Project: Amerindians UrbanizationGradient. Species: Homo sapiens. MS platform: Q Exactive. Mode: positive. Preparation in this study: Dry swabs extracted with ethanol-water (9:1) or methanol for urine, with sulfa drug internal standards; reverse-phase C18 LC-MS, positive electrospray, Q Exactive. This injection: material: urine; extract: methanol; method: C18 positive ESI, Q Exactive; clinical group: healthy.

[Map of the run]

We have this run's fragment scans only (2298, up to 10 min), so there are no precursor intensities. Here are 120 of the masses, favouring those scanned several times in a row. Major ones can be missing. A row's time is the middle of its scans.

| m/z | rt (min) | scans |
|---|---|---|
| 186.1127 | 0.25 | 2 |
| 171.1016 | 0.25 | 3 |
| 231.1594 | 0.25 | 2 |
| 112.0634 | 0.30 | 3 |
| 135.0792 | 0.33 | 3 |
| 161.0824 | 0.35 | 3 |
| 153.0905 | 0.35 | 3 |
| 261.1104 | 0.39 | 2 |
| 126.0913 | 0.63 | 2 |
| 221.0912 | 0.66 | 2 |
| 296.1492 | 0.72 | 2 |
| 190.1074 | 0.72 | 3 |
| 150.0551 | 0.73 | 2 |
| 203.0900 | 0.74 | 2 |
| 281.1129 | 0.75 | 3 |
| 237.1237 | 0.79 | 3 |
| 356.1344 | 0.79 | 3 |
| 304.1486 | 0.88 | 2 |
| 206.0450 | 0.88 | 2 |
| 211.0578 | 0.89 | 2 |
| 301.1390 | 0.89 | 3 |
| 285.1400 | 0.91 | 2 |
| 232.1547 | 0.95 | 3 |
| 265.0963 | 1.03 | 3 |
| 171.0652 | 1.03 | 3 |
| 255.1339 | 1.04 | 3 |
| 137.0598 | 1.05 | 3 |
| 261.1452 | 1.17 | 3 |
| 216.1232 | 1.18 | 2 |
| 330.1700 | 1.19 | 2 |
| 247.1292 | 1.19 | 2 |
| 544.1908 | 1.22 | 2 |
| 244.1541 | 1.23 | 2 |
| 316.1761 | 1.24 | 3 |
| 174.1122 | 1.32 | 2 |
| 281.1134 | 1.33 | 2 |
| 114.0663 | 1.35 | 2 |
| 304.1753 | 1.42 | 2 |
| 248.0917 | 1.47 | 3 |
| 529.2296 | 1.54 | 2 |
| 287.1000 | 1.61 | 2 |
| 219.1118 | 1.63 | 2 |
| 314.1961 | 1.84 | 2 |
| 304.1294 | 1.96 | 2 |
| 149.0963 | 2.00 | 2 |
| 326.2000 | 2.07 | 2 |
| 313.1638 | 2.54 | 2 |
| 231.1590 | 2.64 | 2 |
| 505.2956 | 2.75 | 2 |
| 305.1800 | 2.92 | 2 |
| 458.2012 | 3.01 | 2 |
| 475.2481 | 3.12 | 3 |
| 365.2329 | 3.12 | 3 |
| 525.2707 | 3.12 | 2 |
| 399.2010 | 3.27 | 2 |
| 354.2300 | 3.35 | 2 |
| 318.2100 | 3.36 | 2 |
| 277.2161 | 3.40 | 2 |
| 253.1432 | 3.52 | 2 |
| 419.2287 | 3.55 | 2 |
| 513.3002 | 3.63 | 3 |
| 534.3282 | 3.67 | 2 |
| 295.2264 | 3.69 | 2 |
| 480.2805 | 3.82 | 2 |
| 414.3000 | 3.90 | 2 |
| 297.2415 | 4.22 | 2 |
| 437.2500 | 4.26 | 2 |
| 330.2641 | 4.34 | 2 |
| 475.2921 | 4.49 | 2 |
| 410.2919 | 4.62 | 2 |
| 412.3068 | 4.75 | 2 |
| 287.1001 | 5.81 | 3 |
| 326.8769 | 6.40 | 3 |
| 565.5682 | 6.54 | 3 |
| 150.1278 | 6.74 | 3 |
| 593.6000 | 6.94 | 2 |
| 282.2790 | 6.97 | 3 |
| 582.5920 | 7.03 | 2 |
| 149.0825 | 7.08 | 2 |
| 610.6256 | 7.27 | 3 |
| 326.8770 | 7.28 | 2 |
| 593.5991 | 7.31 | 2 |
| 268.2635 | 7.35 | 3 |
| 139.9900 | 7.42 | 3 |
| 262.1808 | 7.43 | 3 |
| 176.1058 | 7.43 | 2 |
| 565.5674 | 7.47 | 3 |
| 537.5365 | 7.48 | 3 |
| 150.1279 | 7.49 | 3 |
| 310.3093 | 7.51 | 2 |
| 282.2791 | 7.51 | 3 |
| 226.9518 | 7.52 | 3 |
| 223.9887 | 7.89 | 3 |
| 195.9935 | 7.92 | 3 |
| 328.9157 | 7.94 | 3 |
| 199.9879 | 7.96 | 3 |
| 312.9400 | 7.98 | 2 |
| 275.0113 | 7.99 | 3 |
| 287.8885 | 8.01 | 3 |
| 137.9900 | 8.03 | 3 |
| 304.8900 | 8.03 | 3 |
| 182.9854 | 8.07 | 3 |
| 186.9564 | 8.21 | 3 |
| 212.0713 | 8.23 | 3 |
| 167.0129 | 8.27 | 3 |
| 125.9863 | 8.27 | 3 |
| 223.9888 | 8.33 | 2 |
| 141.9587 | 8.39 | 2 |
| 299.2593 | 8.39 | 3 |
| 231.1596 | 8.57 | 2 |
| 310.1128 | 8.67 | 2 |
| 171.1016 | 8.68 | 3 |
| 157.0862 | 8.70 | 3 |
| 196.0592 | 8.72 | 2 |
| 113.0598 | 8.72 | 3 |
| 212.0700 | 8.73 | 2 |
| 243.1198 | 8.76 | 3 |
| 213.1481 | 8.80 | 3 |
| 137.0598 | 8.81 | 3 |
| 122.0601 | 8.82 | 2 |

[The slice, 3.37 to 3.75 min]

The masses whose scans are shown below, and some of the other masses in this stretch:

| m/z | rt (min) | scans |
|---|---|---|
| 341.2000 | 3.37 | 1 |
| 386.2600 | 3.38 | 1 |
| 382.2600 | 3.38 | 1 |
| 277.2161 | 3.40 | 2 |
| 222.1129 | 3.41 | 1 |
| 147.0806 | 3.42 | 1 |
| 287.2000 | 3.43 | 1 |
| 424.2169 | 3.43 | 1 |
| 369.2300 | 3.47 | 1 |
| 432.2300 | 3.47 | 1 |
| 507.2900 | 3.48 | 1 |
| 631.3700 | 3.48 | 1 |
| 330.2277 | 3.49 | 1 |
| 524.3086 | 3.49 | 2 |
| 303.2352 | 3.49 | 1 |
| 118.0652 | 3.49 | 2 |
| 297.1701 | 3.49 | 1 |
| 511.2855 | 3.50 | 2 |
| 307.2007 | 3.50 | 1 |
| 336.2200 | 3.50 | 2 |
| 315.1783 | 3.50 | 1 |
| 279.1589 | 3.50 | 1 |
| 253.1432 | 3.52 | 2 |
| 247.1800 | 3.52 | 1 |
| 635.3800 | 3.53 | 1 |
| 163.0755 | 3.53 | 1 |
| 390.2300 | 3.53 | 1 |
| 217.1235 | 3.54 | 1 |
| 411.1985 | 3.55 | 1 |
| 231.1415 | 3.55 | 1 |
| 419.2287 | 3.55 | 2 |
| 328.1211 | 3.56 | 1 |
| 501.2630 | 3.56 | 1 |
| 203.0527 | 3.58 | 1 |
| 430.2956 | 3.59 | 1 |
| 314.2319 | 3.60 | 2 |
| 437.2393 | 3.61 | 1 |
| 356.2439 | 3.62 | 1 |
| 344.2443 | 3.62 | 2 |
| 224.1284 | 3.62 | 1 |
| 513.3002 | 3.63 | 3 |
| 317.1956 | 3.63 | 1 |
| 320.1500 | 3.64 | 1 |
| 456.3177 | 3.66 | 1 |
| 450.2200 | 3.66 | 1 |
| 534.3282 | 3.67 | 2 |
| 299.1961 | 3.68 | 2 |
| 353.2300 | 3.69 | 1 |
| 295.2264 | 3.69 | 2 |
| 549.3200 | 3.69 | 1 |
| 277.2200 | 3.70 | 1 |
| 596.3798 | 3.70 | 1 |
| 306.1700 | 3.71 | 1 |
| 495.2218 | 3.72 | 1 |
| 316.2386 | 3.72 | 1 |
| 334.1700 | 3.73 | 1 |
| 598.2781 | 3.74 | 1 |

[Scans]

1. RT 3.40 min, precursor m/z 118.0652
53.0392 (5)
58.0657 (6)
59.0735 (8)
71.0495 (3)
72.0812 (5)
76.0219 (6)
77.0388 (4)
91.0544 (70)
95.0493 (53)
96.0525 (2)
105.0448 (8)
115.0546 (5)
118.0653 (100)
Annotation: Composition C8H8N+; not identified further. Confidence 0.98.
Fragment ions: 118.0653 precursor | 91.0544 C7H7+ loss of HCN | 77.0388 C6H5+ loss of C2H3N | 53.0392 C4H5+ loss of C4H3N

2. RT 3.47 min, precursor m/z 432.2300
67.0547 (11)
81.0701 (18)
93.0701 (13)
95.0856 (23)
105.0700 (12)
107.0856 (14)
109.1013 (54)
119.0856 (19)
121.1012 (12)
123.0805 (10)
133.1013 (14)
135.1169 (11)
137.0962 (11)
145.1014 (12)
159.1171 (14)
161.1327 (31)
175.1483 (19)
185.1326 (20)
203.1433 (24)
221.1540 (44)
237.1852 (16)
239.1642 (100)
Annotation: Formula candidates: C24H35NO4P+ 0.22. Fragments with one fitting formula: 161.1327 C12H17+, 159.1171 C12H15+, 145.1014 C11H13+, 135.1169 C10H15+, 133.1013 C10H13+, 121.1012 C9H13+, 119.0856 C9H11+, 109.1013 C8H13+, 107.0856 C8H11+, 105.0700 C8H9+, 95.0856 C7H11+, 93.0701 C7H9+, 81.0701 C6H9+, 67.0547 C5H7+.

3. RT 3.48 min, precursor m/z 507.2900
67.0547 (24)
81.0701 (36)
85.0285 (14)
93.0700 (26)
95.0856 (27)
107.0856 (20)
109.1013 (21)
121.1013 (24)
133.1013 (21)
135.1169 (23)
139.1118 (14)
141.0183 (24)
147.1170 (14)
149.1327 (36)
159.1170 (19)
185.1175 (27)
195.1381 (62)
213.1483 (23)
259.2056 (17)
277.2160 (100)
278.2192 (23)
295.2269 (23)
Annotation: Formula candidates: C23H43N2O10+ 0.15. Fragments with one fitting formula: 159.1170 C12H15+, 149.1327 C11H17+, 147.1170 C11H15+, 135.1169 C10H15+, 133.1013 C10H13+, 121.1013 C9H13+, 109.1013 C8H13+, 107.0856 C8H11+, 95.0856 C7H11+, 93.0700 C7H9+, 85.0285 C4H5O2+, 81.0701 C6H9+, 67.0547 C5H7+.

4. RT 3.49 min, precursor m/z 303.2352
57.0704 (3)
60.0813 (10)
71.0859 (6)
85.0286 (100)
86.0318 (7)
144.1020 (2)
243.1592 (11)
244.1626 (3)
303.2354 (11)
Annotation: Fragments with one fitting formula: 85.0286 C4H5O2+, 71.0859 C5H11+, 60.0813 C3H10N+. Possible markers: 85.0286 (the acylcarnitine marker).

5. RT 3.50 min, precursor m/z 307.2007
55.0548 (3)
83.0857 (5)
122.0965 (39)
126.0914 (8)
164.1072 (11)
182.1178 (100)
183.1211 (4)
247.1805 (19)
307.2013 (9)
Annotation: Best ion formula, uncertain: C17H27N2O3+. Confidence 0.51.
Fragment ions: 307.2013 precursor | 247.1805 C15H23N2O+ loss of C2H4O2 | 182.1178 C10H16NO2+ | 164.1072 C10H14NO+ | 126.0914 C7H12NO+ | 122.0965 C8H12N+ | 83.0857 C6H11+

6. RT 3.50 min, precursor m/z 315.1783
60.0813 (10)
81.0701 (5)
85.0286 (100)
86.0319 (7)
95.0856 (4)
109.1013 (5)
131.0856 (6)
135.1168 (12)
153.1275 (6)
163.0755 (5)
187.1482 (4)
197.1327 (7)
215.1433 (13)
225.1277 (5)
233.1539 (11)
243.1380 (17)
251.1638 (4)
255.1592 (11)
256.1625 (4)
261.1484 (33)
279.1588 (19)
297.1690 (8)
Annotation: Fragments with one fitting formula: 135.1168 C10H15+, 131.0856 C10H11+, 85.0286 C4H5O2+, 81.0701 C6H9+, 60.0813 C3H10N+. Possible markers: 85.0286 (the acylcarnitine marker).

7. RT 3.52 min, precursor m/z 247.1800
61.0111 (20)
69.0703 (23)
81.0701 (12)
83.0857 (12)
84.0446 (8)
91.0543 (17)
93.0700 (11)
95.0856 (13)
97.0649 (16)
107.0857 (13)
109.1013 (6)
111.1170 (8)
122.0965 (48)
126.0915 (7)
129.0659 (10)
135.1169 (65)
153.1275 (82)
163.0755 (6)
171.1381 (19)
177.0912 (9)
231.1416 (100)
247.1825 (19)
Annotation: Composition C15H23N2O+; not identified further. This scan alone may not settle the call. Confidence 0.94.
Fragment ions: 247.1825 precursor | 153.1275 C10H17O+ loss of C5H6N2 | 135.1169 C10H15+ | 126.0915 C7H12NO+ | 122.0965 C8H12N+ | 111.1170 C8H15+ | 109.1013 C8H13+ | 107.0857 C8H11+ | 97.0649 C6H9O+ | 95.0856 C7H11+ | 93.0700 C7H9+ | 91.0543 C7H7+ | 84.0446 C4H6NO+ | 83.0857 C6H11+ | 81.0701 C6H9+ | 69.0703 C5H9+

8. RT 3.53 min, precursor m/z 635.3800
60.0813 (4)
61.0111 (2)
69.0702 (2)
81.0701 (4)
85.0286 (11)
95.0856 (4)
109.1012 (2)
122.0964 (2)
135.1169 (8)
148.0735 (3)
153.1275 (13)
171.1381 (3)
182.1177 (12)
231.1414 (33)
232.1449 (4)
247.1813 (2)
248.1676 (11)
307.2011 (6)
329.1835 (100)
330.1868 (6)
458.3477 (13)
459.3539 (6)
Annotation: Fragments with one fitting formula: 135.1169 C10H15+, 85.0286 C4H5O2+.

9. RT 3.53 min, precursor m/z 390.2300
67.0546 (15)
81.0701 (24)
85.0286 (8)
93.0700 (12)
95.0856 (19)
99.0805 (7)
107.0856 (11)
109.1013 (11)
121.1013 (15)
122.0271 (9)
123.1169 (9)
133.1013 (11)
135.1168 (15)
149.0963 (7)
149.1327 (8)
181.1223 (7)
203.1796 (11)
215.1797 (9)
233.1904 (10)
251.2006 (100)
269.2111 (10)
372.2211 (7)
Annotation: Best ion formula, uncertain: C22H32NO5+. Confidence 0.77.
Fragment ions: 269.2111 C16H29O3+ | 251.2006 C16H27O2+ | 233.1904 C16H25O+ | 215.1797 C16H23+ | 203.1796 C15H23+ | 181.1223 C11H17O2+ | 149.1327 C11H17+ | 149.0963 C10H13O+ | 135.1168 C10H15+ | 133.1013 C10H13+ | 123.1169 C9H15+ | 121.1013 C9H13+ | 109.1013 C8H13+ | 107.0856 C8H11+ | 99.0805 C6H11O+ | 95.0856 C7H11+ | 93.0700 C7H9+ | 85.0286 C4H5O2+ | 81.0701 C6H9+ | 67.0546 C5H7+

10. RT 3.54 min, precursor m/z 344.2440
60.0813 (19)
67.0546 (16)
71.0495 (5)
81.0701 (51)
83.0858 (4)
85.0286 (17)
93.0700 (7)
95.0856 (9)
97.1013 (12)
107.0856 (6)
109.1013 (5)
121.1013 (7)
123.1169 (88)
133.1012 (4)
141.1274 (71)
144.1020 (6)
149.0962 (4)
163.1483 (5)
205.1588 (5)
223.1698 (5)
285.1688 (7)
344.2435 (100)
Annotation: Ion C18H34NO5+, likely [M+H]+ of C18H33NO5; structure open. Confidence 0.83.
Fragment ions: 344.2435 precursor | 285.1688 C15H25O5+ loss of C3H9N | 223.1698 C14H23O2+ | 163.1483 C12H19+ | 149.0962 C10H13O+ | 144.1020 C7H14NO2+ | 141.1274 C9H17O+ | 133.1012 C10H13+ | 123.1169 C9H15+ | 121.1013 C9H13+ | 109.1013 C8H13+ | 107.0856 C8H11+ | 97.1013 C7H13+ | 95.0856 C7H11+ | 93.0700 C7H9+ | 85.0286 C4H5O2+ | 83.0858 C6H11+ | 81.0701 C6H9+ | 71.0495 C4H7O+ | 67.0546 C5H7+ | 60.0813 C3H10N+

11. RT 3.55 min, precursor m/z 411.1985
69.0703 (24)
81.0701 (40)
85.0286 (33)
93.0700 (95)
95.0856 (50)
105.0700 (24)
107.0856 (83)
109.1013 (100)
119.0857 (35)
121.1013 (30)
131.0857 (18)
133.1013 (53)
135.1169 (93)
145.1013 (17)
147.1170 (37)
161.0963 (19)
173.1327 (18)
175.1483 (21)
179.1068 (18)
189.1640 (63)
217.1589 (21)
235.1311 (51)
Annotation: Best ion formula, uncertain: C21H31O8+. Confidence 0.81.
Fragment ions: 217.1589 C15H21O+ | 189.1640 C14H21+ | 179.1068 C11H15O2+ | 175.1483 C13H19+ | 173.1327 C13H17+ | 161.0963 C11H13O+ | 147.1170 C11H15+ | 145.1013 C11H13+ | 135.1169 C10H15+ | 133.1013 C10H13+ | 131.0857 C10H11+ | 121.1013 C9H13+ | 119.0857 C9H11+ | 109.1013 C8H13+ | 107.0856 C8H11+ | 105.0700 C8H9+ | 95.0856 C7H11+ | 93.0700 C7H9+ | 85.0286 C4H5O2+ | 81.0701 C6H9+ | 69.0703 C5H9+

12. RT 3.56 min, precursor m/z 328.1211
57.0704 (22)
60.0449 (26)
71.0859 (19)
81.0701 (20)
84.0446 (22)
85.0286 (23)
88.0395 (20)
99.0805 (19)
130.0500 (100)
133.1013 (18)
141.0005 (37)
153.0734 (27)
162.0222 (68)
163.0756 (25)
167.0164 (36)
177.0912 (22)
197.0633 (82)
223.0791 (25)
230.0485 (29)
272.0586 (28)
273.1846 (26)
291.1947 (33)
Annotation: Ion C15H22NO5S+, likely [M+H]+ of C15H21NO5S; structure open. Confidence 0.93.
Structure candidates for C15H21NO5S [M+H]+, most likely first: CC(=O)NC(CSc1cc(O)c(C(C)(C)C)cc1O)C(=O)O (in silico), p=0.09 | CC(=O)NC(CSc1c(O)ccc(O)c1C(C)(C)C)C(=O)O (in silico), p=0.03 | other, p=0.88
Fragment ions: 272.0586 C11H14NO5S+ loss of C4H8 | 230.0485 C9H12NO4S+ loss of C6H10O | 223.0791 C12H15O2S+ | 197.0633 C10H13O2S+ | 177.0912 C11H13O2+ | 167.0164 C8H7O2S+ | 163.0756 C10H11O2+ | 162.0222 C5H8NO3S+ | 153.0734 C9H13S+ | 141.0005 C6H5O2S+ | 133.1013 C10H13+ | 130.0500 C5H8NO3+ | 99.0805 C6H11O+ | 88.0395 C3H6NO2+ | 85.0286 C4H5O2+ | 84.0446 C4H6NO+ | 81.0701 C6H9+ | 71.0859 C5H11+ | 60.0449 C2H6NO+ | 57.0704 C4H9+

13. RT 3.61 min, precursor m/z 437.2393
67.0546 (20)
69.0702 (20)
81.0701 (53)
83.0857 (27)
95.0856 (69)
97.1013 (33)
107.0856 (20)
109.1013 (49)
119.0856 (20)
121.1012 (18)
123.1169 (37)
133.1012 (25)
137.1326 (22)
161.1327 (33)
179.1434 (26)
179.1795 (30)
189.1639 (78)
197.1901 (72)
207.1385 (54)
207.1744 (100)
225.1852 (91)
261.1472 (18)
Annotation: Ion C20H37O10+, likely [M+H]+ of C20H36O10; structure open. Confidence 0.95.
Fragment ions: 225.1852 C14H25O2+ | 207.1744 C14H23O+ | 207.1385 C13H19O2+ | 197.1901 C13H25O+ | 189.1639 C14H21+ | 179.1795 C13H23+ | 179.1434 C12H19O+ | 161.1327 C12H17+ | 137.1326 C10H17+ | 133.1012 C10H13+ | 123.1169 C9H15+ | 121.1012 C9H13+ | 119.0856 C9H11+ | 109.1013 C8H13+ | 107.0856 C8H11+ | 97.1013 C7H13+ | 95.0856 C7H11+ | 83.0857 C6H11+ | 81.0701 C6H9+ | 69.0702 C5H9+ | 67.0546 C5H7+

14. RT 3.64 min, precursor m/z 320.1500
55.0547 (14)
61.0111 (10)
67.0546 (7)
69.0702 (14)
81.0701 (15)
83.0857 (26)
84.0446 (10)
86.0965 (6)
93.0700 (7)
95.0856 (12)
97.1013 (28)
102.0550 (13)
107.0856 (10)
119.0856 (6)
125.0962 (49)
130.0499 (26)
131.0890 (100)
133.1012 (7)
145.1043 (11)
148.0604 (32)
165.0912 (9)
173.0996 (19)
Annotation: Best ion formula, uncertain: C17H22NO5+. The call may need more than this one scan. Confidence 0.66.
Fragment ions: 165.0912 C10H13O2+ | 148.0604 C5H10NO4+ | 133.1012 C10H13+ | 130.0499 C5H8NO3+ | 125.0962 C8H13O+ | 119.0856 C9H11+ | 107.0856 C8H11+ | 102.0550 C4H8NO2+ | 97.1013 C7H13+ | 95.0856 C7H11+ | 93.0700 C7H9+ | 86.0965 C5H12N+ | 84.0446 C4H6NO+ | 83.0857 C6H11+ | 81.0701 C6H9+ | 69.0702 C5H9+ | 67.0546 C5H7+ | 55.0547 C4H7+

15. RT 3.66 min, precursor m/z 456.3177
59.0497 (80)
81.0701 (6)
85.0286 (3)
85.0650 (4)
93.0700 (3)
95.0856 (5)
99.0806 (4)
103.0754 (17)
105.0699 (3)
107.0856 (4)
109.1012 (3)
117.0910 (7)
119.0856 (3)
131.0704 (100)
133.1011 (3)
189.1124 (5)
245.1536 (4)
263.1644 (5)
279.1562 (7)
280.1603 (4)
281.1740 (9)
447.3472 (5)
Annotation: Ion C21H46NO9+, likely [M+NH4]+ of C21H42O9; structure open. This scan alone may not settle the call. Confidence 0.80.
Fragment ions: 189.1124 C9H17O4+ | 131.0704 C6H11O3+ | 117.0910 C6H13O2+ | 103.0754 C5H11O2+ | 95.0856 C7H11+ | 85.0650 C5H9O+ | 81.0701 C6H9+ | 59.0497 C3H7O+

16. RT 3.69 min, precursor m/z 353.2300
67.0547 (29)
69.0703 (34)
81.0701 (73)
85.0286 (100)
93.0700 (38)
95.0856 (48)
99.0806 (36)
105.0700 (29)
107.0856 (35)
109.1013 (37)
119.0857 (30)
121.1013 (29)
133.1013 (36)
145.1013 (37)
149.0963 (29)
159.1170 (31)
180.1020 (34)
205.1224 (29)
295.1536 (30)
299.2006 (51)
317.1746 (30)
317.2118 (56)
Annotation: Best ion formula, uncertain: C20H33O5+. This ion alone may not settle the call. Confidence 0.90.
Fragment ions: 317.2118 C20H29O3+ loss of 2 H2O | 299.2006 C20H27O2+ loss of 3 H2O | 295.1536 C16H23O5+ loss of C4H10 | 205.1224 C13H17O2+ | 159.1170 C12H15+ | 149.0963 C10H13O+ | 145.1013 C11H13+ | 133.1013 C10H13+ | 121.1013 C9H13+ | 119.0857 C9H11+ | 109.1013 C8H13+ | 107.0856 C8H11+ | 105.0700 C8H9+ | 99.0806 C6H11O+ | 95.0856 C7H11+ | 93.0700 C7H9+ | 85.0286 C4H5O2+ | 81.0701 C6H9+ | 69.0703 C5H9+ | 67.0547 C5H7+

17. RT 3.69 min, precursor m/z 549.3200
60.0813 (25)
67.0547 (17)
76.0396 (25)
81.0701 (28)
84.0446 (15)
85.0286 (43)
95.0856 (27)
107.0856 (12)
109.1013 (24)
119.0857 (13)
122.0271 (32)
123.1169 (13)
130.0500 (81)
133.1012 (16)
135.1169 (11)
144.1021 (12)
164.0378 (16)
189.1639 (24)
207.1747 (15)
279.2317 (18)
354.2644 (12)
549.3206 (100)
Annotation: Best ion formula, uncertain: C34H45O6+. This ion alone may not settle the call. Confidence 0.53.
Fragment ions: 549.3206 precursor | 279.2317 C18H31O2+ | 207.1747 C14H23O+ | 189.1639 C14H21+ | 135.1169 C10H15+ | 133.1012 C10H13+ | 123.1169 C9H15+ | 119.0857 C9H11+ | 109.1013 C8H13+ | 107.0856 C8H11+ | 95.0856 C7H11+ | 85.0286 C4H5O2+ | 81.0701 C6H9+ | 67.0547 C5H7+

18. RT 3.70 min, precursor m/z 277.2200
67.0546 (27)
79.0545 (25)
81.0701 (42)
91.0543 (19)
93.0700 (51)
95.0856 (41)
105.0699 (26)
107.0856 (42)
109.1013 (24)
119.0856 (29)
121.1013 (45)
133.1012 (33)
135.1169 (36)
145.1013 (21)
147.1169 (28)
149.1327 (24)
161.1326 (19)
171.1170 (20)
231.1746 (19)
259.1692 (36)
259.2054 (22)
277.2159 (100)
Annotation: Fragments with one fitting formula: 67.0546 C5H7+.

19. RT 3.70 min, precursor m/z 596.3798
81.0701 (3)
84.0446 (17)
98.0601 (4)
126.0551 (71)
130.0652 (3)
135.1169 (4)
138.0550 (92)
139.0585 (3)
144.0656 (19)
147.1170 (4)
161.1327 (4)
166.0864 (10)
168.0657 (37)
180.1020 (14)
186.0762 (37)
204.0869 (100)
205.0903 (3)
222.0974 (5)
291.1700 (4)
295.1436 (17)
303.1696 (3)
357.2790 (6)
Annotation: [M+H]+ of C32H53NO9; a weak lead is CC(=O)NC1C(OC2CC3C4CCC(C(C)CCC(=O)O)C4(C)CCC3C3(C)CCC(O)CC23)OC(CO)C(O)C1O or something close to it. Confidence 0.52.
Structure candidates for C32H53NO9 [M+H]+, most likely first: CC(=O)NC1C(OC2CC3C4CCC(C(C)CCC(=O)O)C4(C)CCC3C3(C)CCC(O)CC23)OC(CO)C(O)C1O, p=0.11 | CC(=O)NC1C(OC2CCC3(C)C(C2)CC(O)C2C3CCC3(C)C(C(C)CCC(=O)O)CCC23)OC(CO)C(O)C1O, p=0.08 | CC(=O)NC1C(OC2CC3CC(O)CCC3(C)C3CCC4(C)C(C(C)CCC(=O)O)CCC4C23)OC(CO)C(O)C1O, p=0.05 | CC(=O)NC1C(OC2CCC3(C)C(CCC4C3CC(O)C3(C)C(C(C)CCC(=O)O)CCC43)C2)OC(CO)C(O)C1O, p=0.05 | CC(=O)NC1C(OC2CCC3(C)C(C2)C(O)CC2C4CCC(C(C)CCC(=O)O)C4(C)CCC23)OC(CO)C(O)C1O, p=0.04 | other, p=0.67
Fragment ions: 357.2790 C24H37O2+ | 222.0974 C8H16NO6+ | 204.0869 C8H14NO5+ | 186.0762 C8H12NO4+ | 180.1020 C10H14NO2+ | 168.0657 C8H10NO3+ | 166.0864 C9H12NO2+ | 144.0656 C6H10NO3+ | 138.0550 C7H8NO2+ | 126.0551 C6H8NO2+ | 98.0601 C5H8NO+ | 84.0446 C4H6NO+

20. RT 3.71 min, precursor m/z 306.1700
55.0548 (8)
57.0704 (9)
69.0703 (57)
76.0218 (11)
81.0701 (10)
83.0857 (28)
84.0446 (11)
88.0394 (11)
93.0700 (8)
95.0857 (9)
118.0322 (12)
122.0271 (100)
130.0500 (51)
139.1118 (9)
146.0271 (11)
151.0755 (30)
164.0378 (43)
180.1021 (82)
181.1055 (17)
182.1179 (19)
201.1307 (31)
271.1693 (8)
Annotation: Best ion formula, uncertain: C17H24NO4+. This scan alone may not settle the call. Confidence 0.78.
Fragment ions: 182.1179 C10H16NO2+ | 180.1021 C10H14NO2+ | 151.0755 C9H11O2+ | 139.1118 C9H15O+ | 130.0500 C5H8NO3+ | 95.0857 C7H11+ | 93.0700 C7H9+ | 88.0394 C3H6NO2+ | 84.0446 C4H6NO+ | 83.0857 C6H11+ | 81.0701 C6H9+ | 69.0703 C5H9+ | 57.0704 C4H9+ | 55.0548 C4H7+

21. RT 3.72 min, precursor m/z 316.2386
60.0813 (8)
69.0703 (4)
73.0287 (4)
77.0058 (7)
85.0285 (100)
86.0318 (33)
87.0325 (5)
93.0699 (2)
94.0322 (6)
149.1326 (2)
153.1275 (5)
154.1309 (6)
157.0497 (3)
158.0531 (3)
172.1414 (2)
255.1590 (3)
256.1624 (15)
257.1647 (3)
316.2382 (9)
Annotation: Fragments with one fitting formula: 85.0285 C4H5O2+, 60.0813 C3H10N+. Possible markers: 85.0285 (the acylcarnitine marker).

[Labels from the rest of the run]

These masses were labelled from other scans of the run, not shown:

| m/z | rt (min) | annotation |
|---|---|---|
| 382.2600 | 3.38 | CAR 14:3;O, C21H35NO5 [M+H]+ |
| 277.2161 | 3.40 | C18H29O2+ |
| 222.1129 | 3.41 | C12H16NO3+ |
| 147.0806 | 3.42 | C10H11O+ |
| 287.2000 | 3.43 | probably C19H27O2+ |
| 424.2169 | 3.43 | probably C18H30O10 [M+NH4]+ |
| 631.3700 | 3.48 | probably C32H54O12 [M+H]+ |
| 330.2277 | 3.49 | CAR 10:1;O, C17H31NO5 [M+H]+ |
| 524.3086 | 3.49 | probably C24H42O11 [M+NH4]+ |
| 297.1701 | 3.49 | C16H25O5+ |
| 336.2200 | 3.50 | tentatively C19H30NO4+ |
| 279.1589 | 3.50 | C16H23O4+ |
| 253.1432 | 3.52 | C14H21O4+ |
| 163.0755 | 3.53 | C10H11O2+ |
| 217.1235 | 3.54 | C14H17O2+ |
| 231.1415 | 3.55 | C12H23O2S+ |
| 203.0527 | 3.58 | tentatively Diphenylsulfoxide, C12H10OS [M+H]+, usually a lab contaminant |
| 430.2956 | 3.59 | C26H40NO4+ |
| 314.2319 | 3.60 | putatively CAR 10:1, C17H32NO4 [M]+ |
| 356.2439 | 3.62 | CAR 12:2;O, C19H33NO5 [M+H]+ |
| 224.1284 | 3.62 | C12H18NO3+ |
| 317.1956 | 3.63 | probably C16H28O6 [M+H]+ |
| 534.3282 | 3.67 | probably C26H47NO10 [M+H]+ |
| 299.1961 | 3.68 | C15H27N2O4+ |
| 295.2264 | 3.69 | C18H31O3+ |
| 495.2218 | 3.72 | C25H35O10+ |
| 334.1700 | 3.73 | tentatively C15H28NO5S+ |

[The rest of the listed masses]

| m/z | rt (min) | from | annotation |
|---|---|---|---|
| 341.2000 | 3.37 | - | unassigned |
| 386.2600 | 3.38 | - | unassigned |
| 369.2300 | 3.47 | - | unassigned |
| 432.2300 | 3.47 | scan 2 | unassigned |
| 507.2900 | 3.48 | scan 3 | unassigned |
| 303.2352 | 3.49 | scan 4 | unassigned |
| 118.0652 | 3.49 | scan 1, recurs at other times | C8H8N+ (perhaps background, or a peak's tail) |
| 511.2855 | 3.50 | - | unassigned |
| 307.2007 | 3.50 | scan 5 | tentatively C17H27N2O3+ |
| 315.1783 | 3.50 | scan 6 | unassigned |
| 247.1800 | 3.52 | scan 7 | probably C15H23N2O+ |
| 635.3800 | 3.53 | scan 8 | unassigned |
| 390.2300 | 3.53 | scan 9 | tentatively C22H32NO5+ |
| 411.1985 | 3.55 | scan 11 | tentatively C21H31O8+ |
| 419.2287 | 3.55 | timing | probably [M+H-H2O]+ of the molecule that gives 437.2393 (C20H36O10) |
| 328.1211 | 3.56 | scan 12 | probably C15H21NO5S [M+H]+ |
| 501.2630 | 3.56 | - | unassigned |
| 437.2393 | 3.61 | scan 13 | probably C20H36O10 [M+H]+ |
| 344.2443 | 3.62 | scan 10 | probably C18H33NO5 [M+H]+ |
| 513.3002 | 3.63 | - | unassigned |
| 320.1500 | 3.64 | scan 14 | tentatively C17H22NO5+ |
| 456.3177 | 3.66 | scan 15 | probably C21H42O9 [M+NH4]+ |
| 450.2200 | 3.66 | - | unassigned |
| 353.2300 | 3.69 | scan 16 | tentatively C20H33O5+ |
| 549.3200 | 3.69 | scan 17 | tentatively C34H45O6+ |
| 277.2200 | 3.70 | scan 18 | unassigned |
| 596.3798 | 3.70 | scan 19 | tentatively CC(=O)NC1C(OC2CC3C4CCC(C(C)CCC(=O)O)C4(C)CCC3C3(C)CCC(O)CC23)OC(CO)C(O)C1O or an isomer, C32H53NO9 [M+H]+ |
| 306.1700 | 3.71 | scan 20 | tentatively C17H24NO4+ |
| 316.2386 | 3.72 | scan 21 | unassigned |
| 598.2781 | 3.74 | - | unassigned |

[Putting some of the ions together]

- At 3.61 min, 2 masses probably come from one molecule, C20H36O10: 437.2393 [M+H]+ and 419.2287 [M+H-H2O]+.